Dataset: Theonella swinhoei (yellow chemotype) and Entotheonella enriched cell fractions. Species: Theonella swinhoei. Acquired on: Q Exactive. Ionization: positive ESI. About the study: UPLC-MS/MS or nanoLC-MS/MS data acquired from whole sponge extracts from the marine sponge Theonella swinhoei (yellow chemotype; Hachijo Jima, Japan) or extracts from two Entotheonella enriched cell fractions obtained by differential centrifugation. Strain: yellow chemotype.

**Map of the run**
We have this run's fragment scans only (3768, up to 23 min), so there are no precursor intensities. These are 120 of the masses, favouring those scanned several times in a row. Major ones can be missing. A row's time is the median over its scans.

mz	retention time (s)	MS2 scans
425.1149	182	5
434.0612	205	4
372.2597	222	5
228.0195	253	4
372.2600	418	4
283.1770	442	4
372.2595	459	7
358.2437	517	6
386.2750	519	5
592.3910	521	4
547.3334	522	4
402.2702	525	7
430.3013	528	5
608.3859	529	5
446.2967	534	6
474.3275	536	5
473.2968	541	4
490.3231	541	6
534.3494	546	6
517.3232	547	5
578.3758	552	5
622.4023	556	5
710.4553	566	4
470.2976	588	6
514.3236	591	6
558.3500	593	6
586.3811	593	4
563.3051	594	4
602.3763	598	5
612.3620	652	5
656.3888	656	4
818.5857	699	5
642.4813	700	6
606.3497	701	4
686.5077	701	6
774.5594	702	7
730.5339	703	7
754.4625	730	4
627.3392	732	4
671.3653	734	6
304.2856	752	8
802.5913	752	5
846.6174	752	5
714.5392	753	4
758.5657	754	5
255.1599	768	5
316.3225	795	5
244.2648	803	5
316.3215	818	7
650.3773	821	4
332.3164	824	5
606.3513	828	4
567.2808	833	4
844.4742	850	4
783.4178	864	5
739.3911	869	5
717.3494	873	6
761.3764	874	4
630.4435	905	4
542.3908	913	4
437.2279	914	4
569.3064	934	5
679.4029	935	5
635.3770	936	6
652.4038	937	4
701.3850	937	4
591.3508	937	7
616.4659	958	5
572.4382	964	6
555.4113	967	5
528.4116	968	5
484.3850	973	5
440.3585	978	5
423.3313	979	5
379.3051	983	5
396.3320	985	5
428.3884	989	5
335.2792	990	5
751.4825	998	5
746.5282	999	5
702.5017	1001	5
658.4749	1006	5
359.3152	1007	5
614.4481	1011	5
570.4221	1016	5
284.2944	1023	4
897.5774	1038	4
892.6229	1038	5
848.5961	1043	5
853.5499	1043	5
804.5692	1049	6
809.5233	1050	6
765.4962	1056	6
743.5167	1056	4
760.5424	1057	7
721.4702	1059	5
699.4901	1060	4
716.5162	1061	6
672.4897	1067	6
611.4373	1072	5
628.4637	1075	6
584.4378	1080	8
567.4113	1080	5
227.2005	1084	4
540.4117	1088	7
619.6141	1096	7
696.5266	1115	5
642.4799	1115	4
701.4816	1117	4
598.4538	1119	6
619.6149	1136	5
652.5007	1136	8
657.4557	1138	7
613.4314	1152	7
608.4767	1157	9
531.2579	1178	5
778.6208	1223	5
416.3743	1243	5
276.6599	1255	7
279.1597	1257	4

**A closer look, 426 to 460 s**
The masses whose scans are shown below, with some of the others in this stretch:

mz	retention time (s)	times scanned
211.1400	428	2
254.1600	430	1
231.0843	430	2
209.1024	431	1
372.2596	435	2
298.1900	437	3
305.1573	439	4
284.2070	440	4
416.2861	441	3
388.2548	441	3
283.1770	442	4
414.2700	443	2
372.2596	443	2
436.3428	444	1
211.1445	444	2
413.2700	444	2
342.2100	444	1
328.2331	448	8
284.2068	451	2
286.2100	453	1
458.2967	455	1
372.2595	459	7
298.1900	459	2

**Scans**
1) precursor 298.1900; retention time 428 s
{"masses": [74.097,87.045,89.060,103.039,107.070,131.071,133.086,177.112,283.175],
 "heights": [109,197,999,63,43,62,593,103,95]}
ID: Small ions: 89.060 C4H9O2+, 87.045 C4H7O2+, 74.097 C4H12N+. No confident formula. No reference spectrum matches.

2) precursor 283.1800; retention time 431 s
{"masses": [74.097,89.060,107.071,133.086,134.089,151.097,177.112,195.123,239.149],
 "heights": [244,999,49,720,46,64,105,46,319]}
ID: Small ions: 89.060 C4H9O2+, 74.097 C4H12N+. No confident formula. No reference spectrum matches.

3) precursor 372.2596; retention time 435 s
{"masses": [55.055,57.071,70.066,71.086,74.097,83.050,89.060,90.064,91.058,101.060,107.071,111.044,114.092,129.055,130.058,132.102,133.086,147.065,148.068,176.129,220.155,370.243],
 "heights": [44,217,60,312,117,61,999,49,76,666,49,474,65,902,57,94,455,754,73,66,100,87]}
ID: Small ions: 111.044 C6H7O2+, 101.060 C5H9O2+, 89.060 C4H9O2+, 83.050 C5H7O+, 74.097 C4H12N+, 71.086 C5H11+, 70.066 C4H8N+, 57.071 C4H9+. No confident formula. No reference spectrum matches.

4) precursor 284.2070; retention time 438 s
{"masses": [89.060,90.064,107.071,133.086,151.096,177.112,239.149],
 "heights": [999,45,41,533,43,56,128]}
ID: Ion C12H30NO6+, likely [M+NH4]+ of C12H26O6; structure open. Likely class: Organooxygen compounds.
Peaks:
  89.060: C4H9O2+
  107.071: C4H11O3+ (C8H19NO3 lost)
  151.096: C6H15O4+ (C6H15NO2 lost)
  239.149: C10H23O6+ (C2H7N lost)
Possible structures for C12H26O6 [M+NH4]+ (probability):
  0.54 3,6,9,12,15-Pentaoxaheptadecan-1-ol, CCOCCOCCOCCOCCOCCO
  0.46 something else

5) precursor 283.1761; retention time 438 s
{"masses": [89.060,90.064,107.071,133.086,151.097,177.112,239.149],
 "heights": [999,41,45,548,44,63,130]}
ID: Level 2: Hexaethylene glycol | C12H26O7 | [M+H]+ | OCCOCCOCCOCCOCCOCCO. Class: Organic oxygen compounds > Organooxygen compounds.
Peaks:
  89.060: C4H9O2+ (*CCOCCO)
  151.097: C6H15O4+ (*OCCOCCOCCO)
  177.112: C8H17O4+ (*CCOCCOCCOCCO)
  239.149: C10H23O6+ (C2H4O lost)

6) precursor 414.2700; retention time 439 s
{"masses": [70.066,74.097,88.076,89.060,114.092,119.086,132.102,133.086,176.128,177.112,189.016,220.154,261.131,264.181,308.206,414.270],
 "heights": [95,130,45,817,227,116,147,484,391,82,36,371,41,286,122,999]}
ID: Ion formula probably C18H40NO9+.
Peaks:
  70.066: C4H8N+
  74.097: C4H12N+
  88.076: C4H10NO+
  89.060: C4H9O2+
  114.092: C6H12NO+
  119.086: C9H11+
  132.102: C6H14NO2+
  176.128: C8H18NO3+
  177.112: C8H17O4+
  220.154: C10H22NO4+ (C8H18O5 lost)
  264.181: C12H26NO5+ (C6H14O4 lost)
  414.270: C18H40NO9+ precursor

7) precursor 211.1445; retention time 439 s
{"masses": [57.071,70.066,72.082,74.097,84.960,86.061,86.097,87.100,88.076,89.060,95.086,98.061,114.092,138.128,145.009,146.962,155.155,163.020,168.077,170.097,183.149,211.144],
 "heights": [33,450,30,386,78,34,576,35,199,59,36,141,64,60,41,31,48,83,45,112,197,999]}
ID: Ion C11H19N2O2+, likely [M+H]+ of C11H18N2O2; structure open. Likely class: Carboxylic acids and derivatives.
Peaks:
  57.071: C4H9+ (C7H10N2O2 lost)
  70.066: C4H8N+ (C7H11NO2 lost)
  72.082: C4H10N+ (C7H9NO2 lost)
  74.097: C4H12N+ (C7H7NO2 lost)
  86.061: C4H8NO+ (C7H11NO lost)
  86.097: C5H12N+ (C6H7NO2 lost)
  88.076: C4H10NO+ (C7H9NO lost)
  95.086: C7H11+ (C4H8N2O2 lost)
  98.061: C5H8NO+ (C6H11NO lost)
  114.092: C6H12NO+ (C5H7NO lost)
  138.128: C9H16N+ (C2H3NO2 lost)
  155.155: C9H19N2+ (C2O2 lost)
  183.149: C10H19N2O+ (CO lost)
  211.144: C11H19N2O2+ precursor
Possible structures for C11H18N2O2 [M+H]+ (probability):
  0.17 Cyclo(proline-leucine), CC(C)CC1NC(=O)C2CCCN2C1=O
  0.83 something else

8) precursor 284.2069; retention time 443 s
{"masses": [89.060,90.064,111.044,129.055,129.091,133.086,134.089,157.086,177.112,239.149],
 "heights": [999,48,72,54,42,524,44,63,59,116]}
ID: Ion C12H30NO6+, likely [M+NH4]+ of C12H26O6; structure open. Likely class: Organooxygen compounds.
Peaks:
  89.060: C4H9O2+
  111.044: C6H7O2+
  129.055: C6H9O3+
  129.091: C7H13O2+
  239.149: C10H23O6+ (C2H7N lost)
Possible structures for C12H26O6 [M+NH4]+ (probability):
  0.54 3,6,9,12,15-Pentaoxaheptadecan-1-ol, CCOCCOCCOCCOCCOCCO
  0.46 something else

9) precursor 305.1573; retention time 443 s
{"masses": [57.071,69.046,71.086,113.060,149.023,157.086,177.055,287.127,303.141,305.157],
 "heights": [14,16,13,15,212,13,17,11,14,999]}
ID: Ion formula C12H26NaO7+; adduct and structure open. This ion alone may not settle the call.

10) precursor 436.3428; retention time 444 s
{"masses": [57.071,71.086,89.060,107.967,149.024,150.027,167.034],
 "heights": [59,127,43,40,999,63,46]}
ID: Ion C26H46NO4+, likely [M+NH4]+ of C26H42O4; structure open. Likely class: Benzene and substituted derivatives.
Peaks:
  57.071: C4H9+
  71.086: C5H11+
  149.024: C8H5O3+
  167.034: C8H7O4+
Possible structures for C26H42O4 [M+NH4]+ (probability):
  0.11 Dinonyl phthalate, CCCCCCCCCOC(=O)c1ccccc1C(=O)OCCCCCCCCC
  0.05 Octyl decyl phthalate, CCCCCCCCCCOC(=O)c1ccccc1C(=O)OCCCCCCCC
  0.04 1-O-heptyl 2-O-undecyl benzene-1,2-dicarboxylate, CCCCCCCCCCCOC(=O)c1ccccc1C(=O)OCCCCCCC
  0.03 bis(2-ethylheptyl) benzene-1,2-dicarboxylate, CCCCCC(CC)COC(=O)c1ccccc1C(=O)OCC(CC)CCCCC
  0.77 something else

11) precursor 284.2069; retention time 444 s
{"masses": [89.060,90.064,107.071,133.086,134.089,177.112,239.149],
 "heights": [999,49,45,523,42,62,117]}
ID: Ion C12H30NO6+, likely [M+NH4]+ of C12H26O6; structure open.
Peaks:
  89.060: C4H9O2+
  107.071: C4H11O3+ (C8H19NO3 lost)
  239.149: C10H23O6+ (C2H7N lost)
Possible structures for C12H26O6 [M+NH4]+ (probability):
  0.54 3,6,9,12,15-Pentaoxaheptadecan-1-ol, CCOCCOCCOCCOCCOCCO
  0.46 something else

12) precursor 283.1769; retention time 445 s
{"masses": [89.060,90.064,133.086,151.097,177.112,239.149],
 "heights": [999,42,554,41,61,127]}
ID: Neutral formula C12H26O7 ([M+H]+); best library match Hexaethylene glycol, SMILES C(COCCO)OCCOCCOCCOCCO. No standard was run, so an isomer is possible.
Peaks:
  89.060: C4H9O2+ (*CCOCCO)
  151.097: C6H15O4+ (*OCCOCCOCCO)
  177.112: C8H17O4+ (*CCOCCOCCOCCO)
  239.149: C10H23O6+ (C2H4O lost)

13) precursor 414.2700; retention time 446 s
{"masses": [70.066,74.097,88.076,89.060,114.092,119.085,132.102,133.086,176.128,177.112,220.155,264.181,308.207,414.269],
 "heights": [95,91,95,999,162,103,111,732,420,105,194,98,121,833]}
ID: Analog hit: Nonaethylene glycol | OCCOCCOCCOCCOCCOCCOCCOCCOCCO | [M+H]+ | delta -0.9840 | +HN -O. Formula C18H39NO9, [M+H]+. The link is tentative.
Peaks:
  88.076: C4H10NO+
  89.060: C4H9O2+
  132.102: C6H14NO2+
  176.128: C8H18NO3+
  177.112: C8H17O4+
  220.155: C10H22NO4+ (C8H18O5 lost)
  264.181: C12H26NO5+ (C6H14O4 lost)
  308.207: C14H30NO6+ (C4H10O3 lost)
  414.269: C18H40NO9+ precursor

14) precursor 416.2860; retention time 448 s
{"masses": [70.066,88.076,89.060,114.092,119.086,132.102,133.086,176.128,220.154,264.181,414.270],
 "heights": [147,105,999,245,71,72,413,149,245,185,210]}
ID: Small ions: 119.086 C9H11+, 114.092 C6H12NO+, 89.060 C4H9O2+, 88.076 C4H10NO+, 70.066 C4H8N+. No confident formula. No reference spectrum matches.

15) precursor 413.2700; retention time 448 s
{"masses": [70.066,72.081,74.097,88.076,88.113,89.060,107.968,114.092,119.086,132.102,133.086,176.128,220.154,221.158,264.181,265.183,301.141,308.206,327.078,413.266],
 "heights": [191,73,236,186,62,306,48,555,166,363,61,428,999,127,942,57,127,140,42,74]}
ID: Small ions: 119.086 C9H11+, 114.092 C6H12NO+, 89.060 C4H9O2+, 88.113 C5H14N+, 88.076 C4H10NO+, 74.097 C4H12N+, 72.081 C4H10N+, 70.066 C4H8N+. No confident formula. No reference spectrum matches.

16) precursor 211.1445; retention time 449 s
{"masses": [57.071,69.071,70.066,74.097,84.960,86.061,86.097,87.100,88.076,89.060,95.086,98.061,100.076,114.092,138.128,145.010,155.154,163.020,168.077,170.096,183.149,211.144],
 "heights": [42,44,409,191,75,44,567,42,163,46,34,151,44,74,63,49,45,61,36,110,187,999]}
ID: Ion C11H19N2O2+, likely [M+H]+ of C11H18N2O2; structure open. Likely class: Carboxylic acids and derivatives.
Peaks:
  57.071: C4H9+ (C7H10N2O2 lost)
  69.071: C5H9+ (C6H10N2O2 lost)
  70.066: C4H8N+ (C7H11NO2 lost)
  74.097: C4H12N+ (C7H7NO2 lost)
  86.061: C4H8NO+ (C7H11NO lost)
  86.097: C5H12N+ (C6H7NO2 lost)
  88.076: C4H10NO+ (C7H9NO lost)
  95.086: C7H11+ (C4H8N2O2 lost)
  98.061: C5H8NO+ (C6H11NO lost)
  100.076: C5H10NO+ (C6H9NO lost)
  114.092: C6H12NO+ (C5H7NO lost)
  138.128: C9H16N+ (C2H3NO2 lost)
  155.154: C9H19N2+ (C2O2 lost)
  183.149: C10H19N2O+ (CO lost)
  211.144: C11H19N2O2+ precursor
Possible structures for C11H18N2O2 [M+H]+ (probability):
  0.17 Cyclo(proline-leucine), CC(C)CC1NC(=O)C2CCCN2C1=O
  0.83 something else

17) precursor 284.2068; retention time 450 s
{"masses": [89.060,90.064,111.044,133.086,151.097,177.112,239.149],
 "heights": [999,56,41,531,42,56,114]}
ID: Ion C12H30NO6+, likely [M+NH4]+ of C12H26O6; structure open.
Peaks:
  89.060: C4H9O2+
  111.044: C6H7O2+
  151.097: C6H15O4+ (C6H15NO2 lost)
  239.149: C10H23O6+ (C2H7N lost)
Possible structures for C12H26O6 [M+NH4]+ (probability):
  0.54 3,6,9,12,15-Pentaoxaheptadecan-1-ol, CCOCCOCCOCCOCCOCCO
  0.46 something else

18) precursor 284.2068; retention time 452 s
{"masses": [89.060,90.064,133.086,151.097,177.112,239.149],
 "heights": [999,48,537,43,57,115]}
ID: Ion C12H30NO6+, likely [M+NH4]+ of C12H26O6; structure open. Likely class: Organooxygen compounds.
Peaks:
  89.060: C4H9O2+
  151.097: C6H15O4+ (C6H15NO2 lost)
  239.149: C10H23O6+ (C2H7N lost)
Possible structures for C12H26O6 [M+NH4]+ (probability):
  0.54 3,6,9,12,15-Pentaoxaheptadecan-1-ol, CCOCCOCCOCCOCCOCCO
  0.46 something else

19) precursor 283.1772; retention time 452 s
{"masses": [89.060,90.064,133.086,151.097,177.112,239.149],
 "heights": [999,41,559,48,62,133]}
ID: C12H26O7, seen as [M+H]+. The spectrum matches Hexaethylene glycol, OCCOCCOCCOCCOCCOCCO (MSI level 2). Class: Organic oxygen compounds > Organooxygen compounds.
Peaks:
  89.060: C4H9O2+ (*CCOCCO)
  151.097: C6H15O4+ (*OCCOCCOCCO)
  177.112: C8H17O4+ (*CCOCCOCCOCCO)
  239.149: C10H23O6+ (C2H4O lost)

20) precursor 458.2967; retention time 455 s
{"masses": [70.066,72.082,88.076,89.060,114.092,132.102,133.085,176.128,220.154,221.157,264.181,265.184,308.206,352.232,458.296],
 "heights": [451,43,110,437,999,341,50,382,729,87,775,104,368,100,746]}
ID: Ion formula probably C20H44NO10+.
Peaks:
  70.066: C4H8N+
  72.082: C4H10N+
  88.076: C4H10NO+
  89.060: C4H9O2+
  114.092: C6H12NO+
  132.102: C6H14NO2+
  176.128: C8H18NO3+
  220.154: C10H22NO4+
  264.181: C12H26NO5+ (C8H18O5 lost)
  308.206: C14H30NO6+ (C6H14O4 lost)
  458.296: C20H44NO10+ precursor

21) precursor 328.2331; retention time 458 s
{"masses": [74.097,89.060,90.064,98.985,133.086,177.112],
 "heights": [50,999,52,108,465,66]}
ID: Ion formula probably C14H34NO7+.
Peaks:
  89.060: C4H9O2+
  177.112: C8H17O4+
Possible structures for C14H30O7 [M+NH4]+ (probability):
  0.13 CCOCCOCCOCCOCCOCCOCCO
  0.04 2-[2-[2-[2-(2,2-diethoxyethoxy)ethoxy]ethoxy]ethoxy]ethanol, CCOC(COCCOCCOCCOCCO)OCC
  0.83 something else

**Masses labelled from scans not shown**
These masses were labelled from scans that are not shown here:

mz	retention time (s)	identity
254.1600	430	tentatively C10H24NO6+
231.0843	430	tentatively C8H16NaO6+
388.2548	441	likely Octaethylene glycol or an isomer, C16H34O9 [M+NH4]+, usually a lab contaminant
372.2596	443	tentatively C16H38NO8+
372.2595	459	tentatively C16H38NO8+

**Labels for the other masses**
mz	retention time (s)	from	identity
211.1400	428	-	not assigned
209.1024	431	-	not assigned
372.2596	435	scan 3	not assigned
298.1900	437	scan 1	not assigned
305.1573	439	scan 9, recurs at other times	probably C12H26NaO7+ (perhaps background, or a peak's tail)
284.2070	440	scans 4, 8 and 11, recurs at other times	probably C12H26O6 [M+NH4]+ (perhaps background, or a peak's tail)
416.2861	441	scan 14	not assigned
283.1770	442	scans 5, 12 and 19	putatively Hexaethylene glycol, C12H26O7 [M+H]+, usually a lab contaminant
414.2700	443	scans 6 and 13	probably C18H39NO9 [M+H]+, in a PEG-type series, so probably a contaminant
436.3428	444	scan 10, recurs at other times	probably C26H42O4 [M+NH4]+ (perhaps background, or a peak's tail)
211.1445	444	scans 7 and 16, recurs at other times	probably C11H18N2O2 [M+H]+ (perhaps background, or a peak's tail)
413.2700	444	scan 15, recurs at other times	not assigned (perhaps background, or a peak's tail)
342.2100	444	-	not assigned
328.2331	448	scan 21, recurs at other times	tentatively C14H34NO7+ (perhaps background, or a peak's tail)
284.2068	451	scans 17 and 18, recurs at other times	probably C12H26O6 [M+NH4]+ (perhaps background, or a peak's tail)
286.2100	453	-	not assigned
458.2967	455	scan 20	tentatively C20H44NO10+, in a PEG-type series, so probably a contaminant
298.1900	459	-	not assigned